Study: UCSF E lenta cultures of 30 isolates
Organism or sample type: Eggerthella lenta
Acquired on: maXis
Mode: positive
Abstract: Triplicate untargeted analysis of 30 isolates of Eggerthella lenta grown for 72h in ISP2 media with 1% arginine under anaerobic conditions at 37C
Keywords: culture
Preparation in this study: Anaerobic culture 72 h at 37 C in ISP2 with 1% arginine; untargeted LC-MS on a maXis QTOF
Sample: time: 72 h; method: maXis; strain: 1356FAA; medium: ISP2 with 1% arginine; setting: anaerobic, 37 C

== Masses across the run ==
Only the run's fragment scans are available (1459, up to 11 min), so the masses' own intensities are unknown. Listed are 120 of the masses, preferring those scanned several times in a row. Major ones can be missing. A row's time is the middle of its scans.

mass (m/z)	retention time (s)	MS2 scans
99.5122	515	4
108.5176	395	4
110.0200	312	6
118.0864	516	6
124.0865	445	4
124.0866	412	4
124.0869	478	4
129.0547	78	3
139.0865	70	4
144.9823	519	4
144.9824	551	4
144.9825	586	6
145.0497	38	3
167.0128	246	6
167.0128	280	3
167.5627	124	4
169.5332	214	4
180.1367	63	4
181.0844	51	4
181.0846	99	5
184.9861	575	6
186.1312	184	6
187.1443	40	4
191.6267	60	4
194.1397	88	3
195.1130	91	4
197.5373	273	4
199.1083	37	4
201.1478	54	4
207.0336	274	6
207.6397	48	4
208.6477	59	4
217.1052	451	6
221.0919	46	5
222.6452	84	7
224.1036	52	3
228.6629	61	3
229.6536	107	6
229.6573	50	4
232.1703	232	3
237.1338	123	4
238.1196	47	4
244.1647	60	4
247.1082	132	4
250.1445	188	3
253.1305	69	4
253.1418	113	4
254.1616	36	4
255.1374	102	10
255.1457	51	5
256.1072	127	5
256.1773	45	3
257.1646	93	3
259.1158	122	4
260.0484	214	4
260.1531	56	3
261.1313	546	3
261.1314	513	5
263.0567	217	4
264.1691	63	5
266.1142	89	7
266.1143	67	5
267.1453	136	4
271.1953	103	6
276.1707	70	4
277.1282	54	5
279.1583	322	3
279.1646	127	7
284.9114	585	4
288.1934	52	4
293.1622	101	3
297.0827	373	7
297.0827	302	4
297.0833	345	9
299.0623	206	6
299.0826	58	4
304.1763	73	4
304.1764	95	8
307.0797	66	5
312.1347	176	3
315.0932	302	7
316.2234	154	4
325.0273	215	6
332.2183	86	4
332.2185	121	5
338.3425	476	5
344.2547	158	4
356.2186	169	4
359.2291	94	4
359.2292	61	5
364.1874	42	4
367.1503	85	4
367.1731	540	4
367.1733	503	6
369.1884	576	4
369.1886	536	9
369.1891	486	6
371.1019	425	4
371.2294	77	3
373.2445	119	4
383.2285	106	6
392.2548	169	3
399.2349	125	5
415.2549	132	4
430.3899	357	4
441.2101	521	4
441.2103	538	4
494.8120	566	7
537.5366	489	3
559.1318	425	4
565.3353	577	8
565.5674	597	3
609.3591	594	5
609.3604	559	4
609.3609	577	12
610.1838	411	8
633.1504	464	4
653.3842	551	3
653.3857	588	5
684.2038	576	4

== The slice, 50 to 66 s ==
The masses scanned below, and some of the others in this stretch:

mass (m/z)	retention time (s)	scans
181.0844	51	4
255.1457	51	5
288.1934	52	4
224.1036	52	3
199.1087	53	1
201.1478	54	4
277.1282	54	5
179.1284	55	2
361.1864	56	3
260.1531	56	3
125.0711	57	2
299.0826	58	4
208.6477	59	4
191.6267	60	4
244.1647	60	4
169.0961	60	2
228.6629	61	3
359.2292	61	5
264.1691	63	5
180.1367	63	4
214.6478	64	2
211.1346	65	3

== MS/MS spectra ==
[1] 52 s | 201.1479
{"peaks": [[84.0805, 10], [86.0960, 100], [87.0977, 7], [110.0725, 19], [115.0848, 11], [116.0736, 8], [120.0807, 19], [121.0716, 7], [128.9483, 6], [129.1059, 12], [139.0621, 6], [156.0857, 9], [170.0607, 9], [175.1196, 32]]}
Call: No confident match or formula.

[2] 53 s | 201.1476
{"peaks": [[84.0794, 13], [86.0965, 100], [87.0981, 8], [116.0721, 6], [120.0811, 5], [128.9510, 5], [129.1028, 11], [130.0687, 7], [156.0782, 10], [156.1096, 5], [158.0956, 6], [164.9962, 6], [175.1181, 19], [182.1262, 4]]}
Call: Fragments with one fitting formula: 129.1028 C6H13N2O+.

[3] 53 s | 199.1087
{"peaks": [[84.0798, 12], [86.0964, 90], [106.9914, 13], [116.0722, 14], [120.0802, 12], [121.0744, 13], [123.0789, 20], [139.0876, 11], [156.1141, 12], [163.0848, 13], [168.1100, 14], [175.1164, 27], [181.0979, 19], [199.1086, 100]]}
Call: Ion formula probably C9H15N2O3+.

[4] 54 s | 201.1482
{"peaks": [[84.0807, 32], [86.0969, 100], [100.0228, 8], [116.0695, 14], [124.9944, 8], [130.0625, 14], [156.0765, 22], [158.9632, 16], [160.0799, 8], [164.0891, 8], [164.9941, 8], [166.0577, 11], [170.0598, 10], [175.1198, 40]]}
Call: Not annotated.

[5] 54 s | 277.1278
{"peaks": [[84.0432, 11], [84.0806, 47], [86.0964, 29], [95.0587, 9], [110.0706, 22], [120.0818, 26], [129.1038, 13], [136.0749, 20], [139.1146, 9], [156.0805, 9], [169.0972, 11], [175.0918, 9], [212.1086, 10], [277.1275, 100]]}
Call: Likely formula C11H18N4O3 ([M+Na]+, ion C11H18N4NaO3+). This ion alone may not settle the call.
Peak assignments:
277.1275 precursor
169.0972 C8H13N2O2+
136.0749 C6H8N4+•
120.0818 C8H10N+
95.0587 C3H8N2Na+
86.0964 C5H12N+
84.0806 C5H10N+

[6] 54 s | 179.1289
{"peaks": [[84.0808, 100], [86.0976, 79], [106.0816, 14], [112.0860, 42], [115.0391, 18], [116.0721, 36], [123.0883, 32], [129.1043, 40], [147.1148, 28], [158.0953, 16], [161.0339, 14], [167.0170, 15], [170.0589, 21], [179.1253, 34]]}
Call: Fragments with one fitting formula: 86.0976 C5H12N+, 84.0808 C5H10N+.

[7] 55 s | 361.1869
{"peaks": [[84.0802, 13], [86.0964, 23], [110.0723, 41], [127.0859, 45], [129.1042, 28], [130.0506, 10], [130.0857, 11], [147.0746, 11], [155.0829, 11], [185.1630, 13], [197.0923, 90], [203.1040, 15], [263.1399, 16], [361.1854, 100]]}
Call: Fragments with one fitting formula: 130.0506 C5H8NO3+, 86.0964 C5H12N+, 84.0802 C5H10N+.

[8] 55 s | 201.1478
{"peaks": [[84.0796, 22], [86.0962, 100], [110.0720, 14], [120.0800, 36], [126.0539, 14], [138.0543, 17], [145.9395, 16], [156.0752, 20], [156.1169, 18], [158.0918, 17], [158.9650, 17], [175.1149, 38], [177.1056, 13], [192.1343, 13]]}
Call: No confident match or formula.

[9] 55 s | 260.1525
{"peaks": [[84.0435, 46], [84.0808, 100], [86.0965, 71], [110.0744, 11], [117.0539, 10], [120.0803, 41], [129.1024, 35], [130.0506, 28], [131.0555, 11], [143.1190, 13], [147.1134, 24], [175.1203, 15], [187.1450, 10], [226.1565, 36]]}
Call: Fragments with one fitting formula: 143.1190 C7H15N2O+, 86.0965 C5H12N+, 84.0808 C5H10N+.

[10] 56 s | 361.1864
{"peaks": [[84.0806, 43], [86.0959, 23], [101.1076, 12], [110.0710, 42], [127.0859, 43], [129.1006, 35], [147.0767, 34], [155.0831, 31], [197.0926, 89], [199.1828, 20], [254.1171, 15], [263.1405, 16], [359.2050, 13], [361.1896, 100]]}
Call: Fragments with one fitting formula: 147.0767 C5H11N2O3+, 110.0710 C5H8N3+, 101.1076 C5H13N2+, 86.0959 C5H12N+, 84.0806 C5H10N+.

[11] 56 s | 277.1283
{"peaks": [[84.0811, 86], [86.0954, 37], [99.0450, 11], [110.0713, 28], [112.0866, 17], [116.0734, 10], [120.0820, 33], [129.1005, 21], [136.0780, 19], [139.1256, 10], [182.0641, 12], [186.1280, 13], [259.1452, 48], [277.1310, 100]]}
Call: Fragments with one fitting formula: 120.0820 C8H10N+, 112.0866 C5H10N3+, 99.0450 C5H7O2+, 84.0811 C5H10N+.

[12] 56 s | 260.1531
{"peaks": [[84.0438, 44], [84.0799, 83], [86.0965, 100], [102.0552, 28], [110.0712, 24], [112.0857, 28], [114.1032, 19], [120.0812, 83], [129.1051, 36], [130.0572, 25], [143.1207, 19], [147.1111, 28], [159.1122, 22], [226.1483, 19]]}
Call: Fragments with one fitting formula: 110.0712 C5H8N3+, 86.0965 C5H12N+, 84.0799 C5H10N+, 84.0438 C4H6NO+.

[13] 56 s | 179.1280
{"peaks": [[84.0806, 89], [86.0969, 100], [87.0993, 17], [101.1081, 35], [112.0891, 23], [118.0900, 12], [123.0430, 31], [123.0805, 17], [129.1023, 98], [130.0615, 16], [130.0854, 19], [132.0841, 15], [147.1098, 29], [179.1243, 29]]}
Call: Fragments with one fitting formula: 101.1081 C5H13N2+, 86.0969 C5H12N+, 84.0806 C5H10N+.

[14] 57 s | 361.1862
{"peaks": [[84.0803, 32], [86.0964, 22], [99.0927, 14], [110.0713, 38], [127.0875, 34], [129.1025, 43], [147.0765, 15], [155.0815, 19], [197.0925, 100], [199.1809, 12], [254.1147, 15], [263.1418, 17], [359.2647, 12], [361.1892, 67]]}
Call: Fragments with one fitting formula: 147.0765 C5H11N2O3+, 127.0875 C6H11N2O+, 99.0927 C5H11N2+, 86.0964 C5H12N+, 84.0803 C5H10N+.

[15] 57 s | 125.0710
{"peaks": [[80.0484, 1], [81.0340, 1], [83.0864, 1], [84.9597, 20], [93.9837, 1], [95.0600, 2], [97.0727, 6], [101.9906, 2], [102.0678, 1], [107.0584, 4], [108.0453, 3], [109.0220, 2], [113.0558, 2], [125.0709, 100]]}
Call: The ion is C6H9N2O+. This scan alone may not settle the call.

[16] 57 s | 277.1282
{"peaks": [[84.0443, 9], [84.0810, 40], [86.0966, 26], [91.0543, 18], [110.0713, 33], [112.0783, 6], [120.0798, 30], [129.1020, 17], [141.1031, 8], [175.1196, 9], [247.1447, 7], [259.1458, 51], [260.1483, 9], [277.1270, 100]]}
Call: Ion formula probably C11H18N4NaO3+. This ion alone may not settle the call.
Peak assignments:
277.1270 precursor
175.1196 C6H15N4O2+
141.1031 C7H13N2O+
129.1020 C6H13N2O+
110.0713 C5H8N3+
91.0543 C7H7+
86.0966 C5H12N+
84.0810 C5H10N+
84.0443 C4H6NO+

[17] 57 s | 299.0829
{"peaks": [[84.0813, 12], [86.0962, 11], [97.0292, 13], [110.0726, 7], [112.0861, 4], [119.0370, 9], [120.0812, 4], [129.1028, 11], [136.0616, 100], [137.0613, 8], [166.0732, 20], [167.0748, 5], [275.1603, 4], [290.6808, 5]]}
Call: Fragments with one fitting formula: 129.1028 C6H13N2O+, 97.0292 C5H5O2+, 86.0962 C5H12N+, 84.0813 C5H10N+.

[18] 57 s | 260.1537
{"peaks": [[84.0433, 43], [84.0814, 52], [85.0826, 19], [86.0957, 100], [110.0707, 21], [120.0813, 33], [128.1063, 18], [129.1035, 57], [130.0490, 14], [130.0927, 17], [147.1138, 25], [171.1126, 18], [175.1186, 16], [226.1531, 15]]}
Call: Fragments with one fitting formula: 129.1035 C6H13N2O+, 110.0707 C5H8N3+, 84.0814 C5H10N+.

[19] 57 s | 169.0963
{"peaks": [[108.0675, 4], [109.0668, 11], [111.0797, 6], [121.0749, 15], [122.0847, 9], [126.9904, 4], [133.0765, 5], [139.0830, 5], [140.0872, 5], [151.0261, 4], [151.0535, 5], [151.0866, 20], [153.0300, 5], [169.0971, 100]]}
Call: Ion formula probably C8H13N2O2+. This scan alone may not settle the call.

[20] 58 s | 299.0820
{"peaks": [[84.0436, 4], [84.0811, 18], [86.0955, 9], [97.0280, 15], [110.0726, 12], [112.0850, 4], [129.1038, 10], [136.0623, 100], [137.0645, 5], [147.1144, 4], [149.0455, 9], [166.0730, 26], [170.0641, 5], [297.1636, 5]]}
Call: Ion formula probably C11H15N4O4S+. The call may need more than this one scan.

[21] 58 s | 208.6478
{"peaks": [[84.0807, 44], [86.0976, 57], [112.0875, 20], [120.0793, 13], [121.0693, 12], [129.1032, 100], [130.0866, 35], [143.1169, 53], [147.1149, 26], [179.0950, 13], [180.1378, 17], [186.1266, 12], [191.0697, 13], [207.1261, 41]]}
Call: No annotation.

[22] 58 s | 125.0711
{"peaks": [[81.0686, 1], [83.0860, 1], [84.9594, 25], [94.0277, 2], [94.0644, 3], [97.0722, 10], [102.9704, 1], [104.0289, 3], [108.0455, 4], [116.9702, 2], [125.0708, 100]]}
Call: The ion is C6H9N2O+. This scan alone may not settle the call.

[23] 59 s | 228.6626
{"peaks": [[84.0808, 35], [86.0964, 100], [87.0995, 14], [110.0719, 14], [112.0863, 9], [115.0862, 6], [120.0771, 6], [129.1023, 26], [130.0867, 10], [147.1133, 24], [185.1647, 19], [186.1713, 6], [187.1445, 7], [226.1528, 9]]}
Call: Unknown.

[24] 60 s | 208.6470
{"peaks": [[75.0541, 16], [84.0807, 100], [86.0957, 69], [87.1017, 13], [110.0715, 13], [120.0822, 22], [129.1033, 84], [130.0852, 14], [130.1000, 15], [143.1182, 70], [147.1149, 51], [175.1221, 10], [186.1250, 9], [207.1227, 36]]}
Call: Not annotated.

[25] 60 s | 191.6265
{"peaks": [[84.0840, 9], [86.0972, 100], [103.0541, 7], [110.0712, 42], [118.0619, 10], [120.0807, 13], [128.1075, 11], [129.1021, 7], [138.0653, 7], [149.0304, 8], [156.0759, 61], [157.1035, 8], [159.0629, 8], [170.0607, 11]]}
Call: Unassigned.

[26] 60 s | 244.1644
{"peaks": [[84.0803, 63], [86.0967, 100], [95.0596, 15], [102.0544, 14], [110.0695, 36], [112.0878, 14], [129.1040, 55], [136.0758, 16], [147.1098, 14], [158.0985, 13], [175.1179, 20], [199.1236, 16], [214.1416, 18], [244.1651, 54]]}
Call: Ion formula probably C11H22N3O3+. This scan alone may not settle the call.

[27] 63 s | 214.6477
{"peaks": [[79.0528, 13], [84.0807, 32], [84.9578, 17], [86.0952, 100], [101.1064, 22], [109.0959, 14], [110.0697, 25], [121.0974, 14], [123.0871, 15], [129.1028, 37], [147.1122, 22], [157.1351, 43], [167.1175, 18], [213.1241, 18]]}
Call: Unassigned.

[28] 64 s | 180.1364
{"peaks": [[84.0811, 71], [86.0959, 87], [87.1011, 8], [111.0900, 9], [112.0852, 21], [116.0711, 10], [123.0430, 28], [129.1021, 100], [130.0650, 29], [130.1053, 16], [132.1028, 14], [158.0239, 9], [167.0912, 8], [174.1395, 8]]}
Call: Fragments with one fitting formula: 132.1028 C6H14NO2+, 86.0959 C5H12N+, 84.0811 C5H10N+.

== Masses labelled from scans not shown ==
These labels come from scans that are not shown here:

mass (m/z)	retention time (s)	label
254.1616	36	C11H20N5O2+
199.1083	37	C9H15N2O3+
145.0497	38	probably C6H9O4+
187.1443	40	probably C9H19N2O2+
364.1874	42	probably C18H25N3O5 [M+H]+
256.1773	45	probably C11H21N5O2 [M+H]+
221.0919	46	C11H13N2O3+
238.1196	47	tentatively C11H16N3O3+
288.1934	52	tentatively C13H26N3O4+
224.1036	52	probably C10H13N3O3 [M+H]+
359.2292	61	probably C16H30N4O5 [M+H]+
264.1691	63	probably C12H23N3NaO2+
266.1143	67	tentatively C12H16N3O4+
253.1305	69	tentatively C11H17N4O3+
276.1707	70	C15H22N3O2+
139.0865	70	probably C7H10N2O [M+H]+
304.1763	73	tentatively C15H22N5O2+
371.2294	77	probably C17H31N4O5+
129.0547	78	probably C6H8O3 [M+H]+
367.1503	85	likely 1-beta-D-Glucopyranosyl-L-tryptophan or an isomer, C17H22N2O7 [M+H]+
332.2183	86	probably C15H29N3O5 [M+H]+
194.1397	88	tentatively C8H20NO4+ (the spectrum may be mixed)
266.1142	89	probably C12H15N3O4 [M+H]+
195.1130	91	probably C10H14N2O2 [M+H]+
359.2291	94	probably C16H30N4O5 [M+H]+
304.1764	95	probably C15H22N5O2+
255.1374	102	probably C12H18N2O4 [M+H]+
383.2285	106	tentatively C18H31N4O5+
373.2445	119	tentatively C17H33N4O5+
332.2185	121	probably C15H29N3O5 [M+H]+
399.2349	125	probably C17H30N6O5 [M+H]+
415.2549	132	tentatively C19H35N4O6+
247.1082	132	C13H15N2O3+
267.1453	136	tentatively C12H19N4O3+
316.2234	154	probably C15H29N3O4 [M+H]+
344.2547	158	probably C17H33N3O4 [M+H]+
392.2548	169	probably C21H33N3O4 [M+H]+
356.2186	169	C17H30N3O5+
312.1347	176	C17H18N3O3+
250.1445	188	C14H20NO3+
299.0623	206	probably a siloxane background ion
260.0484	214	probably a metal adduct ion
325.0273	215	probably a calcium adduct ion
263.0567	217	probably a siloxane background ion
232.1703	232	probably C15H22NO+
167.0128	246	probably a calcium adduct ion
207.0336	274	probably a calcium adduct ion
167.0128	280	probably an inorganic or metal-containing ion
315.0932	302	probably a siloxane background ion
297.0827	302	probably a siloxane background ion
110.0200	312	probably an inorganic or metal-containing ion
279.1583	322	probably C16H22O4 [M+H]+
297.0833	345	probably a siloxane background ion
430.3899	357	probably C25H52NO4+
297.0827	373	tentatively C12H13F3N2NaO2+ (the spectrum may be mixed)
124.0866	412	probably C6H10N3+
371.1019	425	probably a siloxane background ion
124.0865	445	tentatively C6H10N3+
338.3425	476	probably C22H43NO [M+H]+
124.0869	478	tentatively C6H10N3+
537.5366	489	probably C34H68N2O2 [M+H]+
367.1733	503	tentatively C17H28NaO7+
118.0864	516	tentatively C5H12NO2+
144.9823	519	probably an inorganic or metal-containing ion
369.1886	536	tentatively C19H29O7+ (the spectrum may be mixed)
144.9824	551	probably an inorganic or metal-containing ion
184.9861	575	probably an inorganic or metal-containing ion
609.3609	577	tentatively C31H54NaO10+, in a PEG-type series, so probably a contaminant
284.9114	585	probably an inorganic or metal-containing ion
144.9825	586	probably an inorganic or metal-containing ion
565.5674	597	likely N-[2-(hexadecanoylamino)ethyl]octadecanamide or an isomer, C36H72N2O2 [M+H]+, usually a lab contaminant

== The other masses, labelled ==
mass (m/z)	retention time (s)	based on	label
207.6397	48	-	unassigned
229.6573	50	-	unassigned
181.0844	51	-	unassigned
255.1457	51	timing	probably [M+H]+ of the molecule that gives 277.1282 (C11H18N4O3)
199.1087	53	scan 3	tentatively C9H15N2O3+
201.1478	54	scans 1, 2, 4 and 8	unassigned
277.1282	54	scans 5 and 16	probably C11H18N4O3 [M+Na]+
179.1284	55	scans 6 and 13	unassigned
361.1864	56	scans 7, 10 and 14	unassigned
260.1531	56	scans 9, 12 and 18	unassigned
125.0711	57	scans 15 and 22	probably C6H9N2O+
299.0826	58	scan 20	tentatively C11H15N4O4S+
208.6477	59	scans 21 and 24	unassigned
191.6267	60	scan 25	unassigned
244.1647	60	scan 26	tentatively C11H22N3O3+
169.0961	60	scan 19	tentatively C8H13N2O2+
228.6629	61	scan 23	unassigned
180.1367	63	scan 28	unassigned
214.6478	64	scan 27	unassigned
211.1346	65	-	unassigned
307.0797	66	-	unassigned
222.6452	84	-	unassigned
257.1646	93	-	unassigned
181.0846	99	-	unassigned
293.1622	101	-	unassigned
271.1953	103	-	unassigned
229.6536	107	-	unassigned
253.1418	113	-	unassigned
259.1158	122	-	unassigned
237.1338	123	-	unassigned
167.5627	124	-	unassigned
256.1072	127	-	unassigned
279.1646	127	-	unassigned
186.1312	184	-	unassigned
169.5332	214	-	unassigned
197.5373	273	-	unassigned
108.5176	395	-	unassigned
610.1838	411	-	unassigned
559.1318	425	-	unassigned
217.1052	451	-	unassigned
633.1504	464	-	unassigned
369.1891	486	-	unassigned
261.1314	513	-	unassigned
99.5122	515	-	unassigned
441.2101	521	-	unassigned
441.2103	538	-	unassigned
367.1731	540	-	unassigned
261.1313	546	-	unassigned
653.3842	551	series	probably an ethoxylated polymer, in a series 44.026 Da apart in neutral mass
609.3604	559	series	probably an ethoxylated polymer, in a series 44.026 Da apart in neutral mass
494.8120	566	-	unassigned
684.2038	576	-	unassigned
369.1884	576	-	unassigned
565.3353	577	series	probably an ethoxylated polymer, in a series 44.026 Da apart in neutral mass
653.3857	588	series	probably an ethoxylated polymer, in a series 44.026 Da apart in neutral mass
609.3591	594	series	probably an ethoxylated polymer, in a series 44.026 Da apart in neutral mass

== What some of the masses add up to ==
- At 54 s, 2 masses probably come from one molecule, C11H18N4O3: 277.1282 [M+Na]+ and 255.1457 [M+H]+.